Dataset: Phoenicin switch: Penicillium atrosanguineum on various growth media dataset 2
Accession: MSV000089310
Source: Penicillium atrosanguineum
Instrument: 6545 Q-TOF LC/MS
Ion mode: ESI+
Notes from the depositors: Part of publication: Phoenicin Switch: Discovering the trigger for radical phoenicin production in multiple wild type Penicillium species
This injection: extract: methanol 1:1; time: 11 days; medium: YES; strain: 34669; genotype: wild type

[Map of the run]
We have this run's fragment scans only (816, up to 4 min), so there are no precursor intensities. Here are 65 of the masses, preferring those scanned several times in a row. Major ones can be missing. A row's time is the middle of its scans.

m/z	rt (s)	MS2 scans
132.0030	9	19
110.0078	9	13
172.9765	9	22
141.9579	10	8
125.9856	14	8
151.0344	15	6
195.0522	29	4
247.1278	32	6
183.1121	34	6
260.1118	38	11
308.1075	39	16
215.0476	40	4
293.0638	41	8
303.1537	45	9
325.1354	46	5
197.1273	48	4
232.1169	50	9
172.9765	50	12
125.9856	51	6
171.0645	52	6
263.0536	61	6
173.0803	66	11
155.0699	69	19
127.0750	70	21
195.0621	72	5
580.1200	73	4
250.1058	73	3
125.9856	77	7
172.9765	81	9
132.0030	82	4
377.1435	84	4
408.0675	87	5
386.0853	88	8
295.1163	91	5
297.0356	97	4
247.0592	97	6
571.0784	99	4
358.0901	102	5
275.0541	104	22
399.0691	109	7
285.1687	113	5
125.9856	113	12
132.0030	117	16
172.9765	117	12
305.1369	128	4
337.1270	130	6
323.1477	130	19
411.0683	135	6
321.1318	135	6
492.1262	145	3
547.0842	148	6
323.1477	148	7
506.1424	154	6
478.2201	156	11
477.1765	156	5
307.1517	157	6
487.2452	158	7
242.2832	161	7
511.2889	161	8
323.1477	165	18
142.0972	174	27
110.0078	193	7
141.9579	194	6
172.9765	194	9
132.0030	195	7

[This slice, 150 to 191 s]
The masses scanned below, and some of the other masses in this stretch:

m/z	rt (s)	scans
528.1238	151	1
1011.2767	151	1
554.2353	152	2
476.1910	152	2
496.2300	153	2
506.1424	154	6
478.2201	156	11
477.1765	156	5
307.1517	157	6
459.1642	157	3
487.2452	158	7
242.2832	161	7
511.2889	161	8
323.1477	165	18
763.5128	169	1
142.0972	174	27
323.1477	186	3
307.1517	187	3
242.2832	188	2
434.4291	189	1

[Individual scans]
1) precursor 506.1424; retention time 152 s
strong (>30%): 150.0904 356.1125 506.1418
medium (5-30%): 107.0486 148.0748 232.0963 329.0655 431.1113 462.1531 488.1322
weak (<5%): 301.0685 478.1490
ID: Ion formula probably C27H24NO9+. (p = 0.61).
Peak assignments: m/z 107.0486 C7H7O+ | m/z 148.0748 C9H10NO+ | m/z 150.0904 C9H12NO+ | m/z 232.0963 C13H14NO3+ | m/z 301.0685 C16H13O6+ | m/z 329.0655 C17H13O7+ | m/z 356.1125 C19H18NO6+ | m/z 431.1113 C25H19O7+ | m/z 462.1531 C26H24NO7+ | m/z 478.1490 C26H24NO8+ | m/z 488.1322 C27H22NO8+ | m/z 506.1418 C27H24NO9+ precursor

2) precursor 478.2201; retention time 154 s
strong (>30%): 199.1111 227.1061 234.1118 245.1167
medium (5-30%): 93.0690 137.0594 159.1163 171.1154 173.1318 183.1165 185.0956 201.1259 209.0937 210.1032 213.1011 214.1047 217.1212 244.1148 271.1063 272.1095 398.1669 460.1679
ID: Likely formula C28H31NO6 ([M+H]+, ion C28H32NO6+). This scan alone may not settle the call. (p = 0.75).
Peak assignments: m/z 93.0690 C7H9+ | m/z 137.0594 C8H9O2+ | m/z 159.1163 C12H15+ | m/z 171.1154 C13H15+ | m/z 173.1318 C13H17+ | m/z 183.1165 C14H15+ | m/z 185.0956 C13H13O+ | m/z 199.1111 C14H15O+ | m/z 201.1259 C14H17O+ | m/z 209.0937 C15H13O+ | m/z 214.1047 C10H16NO4+ | m/z 217.1212 C14H17O2+ | m/z 227.1061 C15H15O2+ | m/z 234.1118 C13H16NO3+ | m/z 244.1148 C11H18NO5+ | m/z 245.1167 C15H17O3+ | m/z 272.1095 C12H18NO6+

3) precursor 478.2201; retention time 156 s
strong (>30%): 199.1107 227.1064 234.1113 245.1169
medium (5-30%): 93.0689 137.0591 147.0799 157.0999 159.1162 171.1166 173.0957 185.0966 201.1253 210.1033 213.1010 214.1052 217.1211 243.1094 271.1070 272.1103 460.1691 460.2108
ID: Likely formula C28H31NO6 ([M+H]+, ion C28H32NO6+). This scan alone may not settle the call. (p = 0.75).
Peak assignments: m/z 93.0689 C7H9+ | m/z 137.0591 C8H9O2+ | m/z 147.0799 C10H11O+ | m/z 157.0999 C12H13+ | m/z 159.1162 C12H15+ | m/z 171.1166 C13H15+ | m/z 173.0957 C12H13O+ | m/z 185.0966 C13H13O+ | m/z 199.1107 C14H15O+ | m/z 201.1253 C14H17O+ | m/z 214.1052 C10H16NO4+ | m/z 217.1211 C14H17O2+ | m/z 227.1064 C15H15O2+ | m/z 234.1113 C13H16NO3+ | m/z 245.1169 C15H17O3+ | m/z 272.1103 C12H18NO6+ | m/z 460.2108 C28H30NO5+

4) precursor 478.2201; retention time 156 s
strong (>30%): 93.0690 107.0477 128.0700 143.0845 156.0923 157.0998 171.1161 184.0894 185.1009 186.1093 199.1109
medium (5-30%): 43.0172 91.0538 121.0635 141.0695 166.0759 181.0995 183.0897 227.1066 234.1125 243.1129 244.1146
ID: Likely formula C28H31NO6 ([M+H]+, ion C28H32NO6+). This scan alone may not settle the call. (p = 0.75).
Peak assignments: m/z 43.0172 C2H3O+ | m/z 91.0538 C7H7+ | m/z 93.0690 C7H9+ | m/z 107.0477 C7H7O+ | m/z 121.0635 C8H9O+ | m/z 128.0700 C6H10NO2+ | m/z 141.0695 C11H9+ | m/z 143.0845 C11H11+ | m/z 157.0998 C12H13+ | m/z 171.1161 C13H15+ | m/z 181.0995 C14H13+ | m/z 199.1109 C14H15O+ | m/z 227.1066 C15H15O2+ | m/z 234.1125 C13H16NO3+ | m/z 244.1146 C11H18NO5+

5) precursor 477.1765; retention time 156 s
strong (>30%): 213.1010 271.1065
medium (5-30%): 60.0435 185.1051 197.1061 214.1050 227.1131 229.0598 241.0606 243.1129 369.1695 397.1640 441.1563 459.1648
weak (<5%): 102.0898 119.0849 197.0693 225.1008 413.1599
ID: Likely formula C25H24N4O6 ([M+H]+, ion C25H25N4O6+). This scan alone may not settle the call. (p = 0.88).
Candidates for C25H24N4O6 [M+H]+, with the chance of each: CC(=O)c1nc2ccccc2c(=O)n1C(CC1(O)c2ccccc2N2C(=O)C(C)(C)NC21)C(=O)O: 0.13 | not listed: 0.87
Peak assignments: m/z 60.0435 C2H6NO+ | m/z 119.0849 C9H11+ | m/z 185.1051 C12H13N2+ | m/z 197.0693 C12H9N2O+ | m/z 197.1061 C13H13N2+ | m/z 213.1010 C13H13N2O+ | m/z 225.1008 C14H13N2O+ | m/z 227.1131 C9H15N4O3+ | m/z 229.0598 C12H9N2O3+ | m/z 241.0606 C13H9N2O3+ | m/z 243.1129 C14H15N2O2+ | m/z 271.1065 C15H15N2O3+ | m/z 413.1599 C24H21N4O3+ | m/z 441.1563 C25H21N4O4+ | m/z 459.1648 C25H23N4O5+

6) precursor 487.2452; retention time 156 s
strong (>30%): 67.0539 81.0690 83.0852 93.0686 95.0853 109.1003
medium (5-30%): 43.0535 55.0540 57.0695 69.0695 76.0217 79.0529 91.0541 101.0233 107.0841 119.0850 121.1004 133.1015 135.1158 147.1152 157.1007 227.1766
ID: Fragments with one fitting formula: 83.0852 C6H11+, 69.0695 C5H9+, 57.0695 C4H9+, 55.0540 C4H7+, 43.0535 C3H7+. Candidate ion formulas, none certain: C31H35O5+, score 0.14. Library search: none.

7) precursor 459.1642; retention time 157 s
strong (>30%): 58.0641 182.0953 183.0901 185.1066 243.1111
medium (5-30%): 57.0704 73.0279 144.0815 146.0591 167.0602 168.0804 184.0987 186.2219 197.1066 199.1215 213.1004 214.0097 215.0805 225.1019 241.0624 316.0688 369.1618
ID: Appears at about the same time as scan 5, and the two masses fit one molecule, C25H24N4O6, as [M+H]+ there and [M+H-H2O]+ here. The ion is then C25H23N4O5+.
Candidates, with the chance of each: CC(=O)c1nc2ccccc2c(=O)n1C1CC2(OC1=O)c1ccccc1N1C(=O)C(C)(C)NC12 as [M+H]+: 0.12 | CC(=O)c1nc2ccccc2c(=O)n1C(CC1(O)c2ccccc2N2C(=O)C(C)(C)NC21)C(=O)O as [M+H-H2O]+: 0.04 | not listed: 0.84
Peak assignments: m/z 57.0704 C4H9+ | m/z 58.0641 C3H8N+ | m/z 73.0279 C3H5O2+ | m/z 144.0815 C10H10N+ | m/z 146.0591 C9H8NO+ | m/z 167.0602 C11H7N2+ | m/z 168.0804 C12H10N+ | m/z 182.0953 C13H12N+ | m/z 183.0901 C12H11N2+ | m/z 185.1066 C12H13N2+ | m/z 197.1066 C13H13N2+ | m/z 199.1215 C13H15N2+ | m/z 213.1004 C13H13N2O+ | m/z 215.0805 C12H11N2O2+ | m/z 225.1019 C14H13N2O+ | m/z 243.1111 C14H15N2O2+ | m/z 316.0688 C18H10N3O3+ | m/z 369.1618 C24H21N2O2+

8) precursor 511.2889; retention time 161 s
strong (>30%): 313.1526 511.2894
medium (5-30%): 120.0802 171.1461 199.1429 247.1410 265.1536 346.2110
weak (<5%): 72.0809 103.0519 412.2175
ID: Likely formula C28H38N4O5 ([M+H]+, ion C28H39N4O5+). This scan alone may not settle the call. (p = 0.89).
Peak assignments: m/z 72.0809 C4H10N+ | m/z 120.0802 C8H10N+ | m/z 199.1429 C10H19N2O2+ | m/z 265.1536 C14H21N2O3+ | m/z 346.2110 C19H28N3O3+ | m/z 412.2175 C23H30N3O4+ | m/z 511.2894 C28H39N4O5+ precursor

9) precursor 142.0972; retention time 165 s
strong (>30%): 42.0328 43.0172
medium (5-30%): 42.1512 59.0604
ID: Likely formula C6H11N3O ([M+H]+, ion C6H12N3O+). (p = 0.87).
Peak assignments: m/z 42.0328 C2H4N+ | m/z 43.0172 C2H3O+ | m/z 59.0604 C2H7N2+

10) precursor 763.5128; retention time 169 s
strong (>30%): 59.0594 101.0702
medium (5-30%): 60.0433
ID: Fragments with one fitting formula: 101.0702 C4H9N2O+, 60.0433 C2H6NO+, 59.0594 C2H7N2+. No confident formula. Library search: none.

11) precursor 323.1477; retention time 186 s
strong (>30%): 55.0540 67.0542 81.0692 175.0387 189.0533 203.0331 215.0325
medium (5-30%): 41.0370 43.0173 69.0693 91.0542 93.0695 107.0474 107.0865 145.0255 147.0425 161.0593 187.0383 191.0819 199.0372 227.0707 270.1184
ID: Likely metal adduct ion. (p = 0.61)

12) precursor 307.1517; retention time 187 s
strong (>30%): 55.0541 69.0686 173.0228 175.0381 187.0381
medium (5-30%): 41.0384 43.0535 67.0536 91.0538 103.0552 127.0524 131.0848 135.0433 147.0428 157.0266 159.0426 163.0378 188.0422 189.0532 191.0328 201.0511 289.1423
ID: Likely formula C17H22O5 ([M+H]+, ion C17H23O5+). This scan alone may not settle the call. (p = 0.87).
Candidates for C17H22O5 [M+H]+, with the chance of each: CCCCCCCC1CC2=CC(=O)C(C(=O)O)=C(O)C2=CO1: 0.14 | not listed: 0.86
Peak assignments: m/z 41.0384 C3H5+ | m/z 43.0535 C3H7+ | m/z 55.0541 C4H7+ | m/z 67.0536 C5H7+ | m/z 69.0686 C5H9+ | m/z 91.0538 C7H7+ | m/z 103.0552 C8H7+ | m/z 127.0524 C10H7+ | m/z 131.0848 C10H11+ | m/z 135.0433 C8H7O2+ | m/z 147.0428 C9H7O2+ | m/z 159.0426 C10H7O2+ | m/z 163.0378 C9H7O3+ | m/z 175.0381 C10H7O3+ | m/z 189.0532 C11H9O3+ | m/z 191.0328 C10H7O4+ | m/z 289.1423 C17H21O4+

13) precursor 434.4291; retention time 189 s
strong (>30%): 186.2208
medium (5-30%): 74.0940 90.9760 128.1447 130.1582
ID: Fragments with one fitting formula: 130.1582 C8H20N+, 128.1447 C8H18N+. No confident formula. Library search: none.

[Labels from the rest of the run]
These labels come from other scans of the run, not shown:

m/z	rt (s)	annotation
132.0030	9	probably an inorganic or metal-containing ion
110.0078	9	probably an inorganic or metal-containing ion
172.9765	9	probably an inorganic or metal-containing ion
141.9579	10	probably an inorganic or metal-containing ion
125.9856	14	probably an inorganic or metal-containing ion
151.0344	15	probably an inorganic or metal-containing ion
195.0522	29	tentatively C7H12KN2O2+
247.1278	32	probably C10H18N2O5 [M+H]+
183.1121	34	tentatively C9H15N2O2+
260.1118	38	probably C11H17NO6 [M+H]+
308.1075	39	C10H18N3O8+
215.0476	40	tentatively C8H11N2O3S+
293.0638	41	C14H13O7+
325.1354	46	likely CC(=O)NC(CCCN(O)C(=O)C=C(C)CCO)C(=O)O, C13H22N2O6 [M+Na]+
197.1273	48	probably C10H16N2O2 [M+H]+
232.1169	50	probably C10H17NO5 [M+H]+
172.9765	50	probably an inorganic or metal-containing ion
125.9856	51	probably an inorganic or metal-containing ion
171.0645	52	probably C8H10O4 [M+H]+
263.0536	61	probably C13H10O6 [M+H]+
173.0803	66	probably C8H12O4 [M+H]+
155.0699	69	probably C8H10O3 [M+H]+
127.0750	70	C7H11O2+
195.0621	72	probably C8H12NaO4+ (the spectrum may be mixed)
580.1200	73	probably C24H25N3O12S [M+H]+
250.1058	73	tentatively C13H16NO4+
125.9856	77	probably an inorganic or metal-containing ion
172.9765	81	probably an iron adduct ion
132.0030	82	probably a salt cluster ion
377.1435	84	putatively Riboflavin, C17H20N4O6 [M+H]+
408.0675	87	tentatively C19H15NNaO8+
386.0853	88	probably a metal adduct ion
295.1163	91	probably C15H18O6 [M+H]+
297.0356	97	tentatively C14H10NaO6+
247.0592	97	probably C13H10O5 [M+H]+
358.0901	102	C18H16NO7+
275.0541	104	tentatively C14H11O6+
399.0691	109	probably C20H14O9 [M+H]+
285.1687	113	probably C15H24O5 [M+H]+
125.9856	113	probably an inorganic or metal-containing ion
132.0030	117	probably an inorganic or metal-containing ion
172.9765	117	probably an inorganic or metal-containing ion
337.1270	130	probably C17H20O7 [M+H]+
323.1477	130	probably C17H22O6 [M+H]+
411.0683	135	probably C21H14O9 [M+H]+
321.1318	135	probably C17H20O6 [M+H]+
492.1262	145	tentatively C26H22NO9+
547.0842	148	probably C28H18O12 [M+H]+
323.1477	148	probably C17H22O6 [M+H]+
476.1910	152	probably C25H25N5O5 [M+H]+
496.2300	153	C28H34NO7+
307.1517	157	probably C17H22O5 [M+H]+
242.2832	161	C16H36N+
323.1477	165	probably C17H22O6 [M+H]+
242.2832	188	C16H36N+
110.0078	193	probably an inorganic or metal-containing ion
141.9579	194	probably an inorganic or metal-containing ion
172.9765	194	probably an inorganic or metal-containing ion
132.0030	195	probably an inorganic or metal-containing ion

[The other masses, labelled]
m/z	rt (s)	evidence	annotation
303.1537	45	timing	probably [M+H]+ of the molecule that gives 325.1354 (likely CC(=O)NC(CCCN(O)C(=O)C=C(C)CCO)C(=O)O)
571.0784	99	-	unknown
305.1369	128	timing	probably [M+H-H2O]+ of the molecule that gives 323.1477 (C17H22O6)
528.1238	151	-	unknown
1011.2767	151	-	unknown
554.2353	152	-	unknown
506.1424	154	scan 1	tentatively C27H24NO9+
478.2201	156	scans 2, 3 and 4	probably C28H31NO6 [M+H]+
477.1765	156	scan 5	probably C25H24N4O6 [M+H]+
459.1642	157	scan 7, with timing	probably [M+H-H2O]+ of the molecule that gives 477.1765 (C25H24N4O6)
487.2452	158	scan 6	unknown
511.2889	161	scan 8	probably C28H38N4O5 [M+H]+
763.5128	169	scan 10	unknown
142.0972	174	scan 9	probably C6H11N3O [M+H]+
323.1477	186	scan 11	probably a metal adduct ion
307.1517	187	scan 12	probably C17H22O5 [M+H]+
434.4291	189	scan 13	unknown

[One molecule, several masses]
- At 46 s, 2 masses probably come from one molecule, likely CC(=O)NC(CCCN(O)C(=O)C=C(C)CCO)C(=O)O (C13H22N2O6): 325.1354 [M+Na]+ and 303.1537 [M+H]+.
- At 130 s, 2 masses probably come from one molecule, C17H22O6: 323.1477 [M+H]+ and 305.1369 [M+H-H2O]+.
- At 156 s, 2 masses probably come from one molecule, C25H24N4O6: 477.1765 [M+H]+ and 459.1642 [M+H-H2O]+.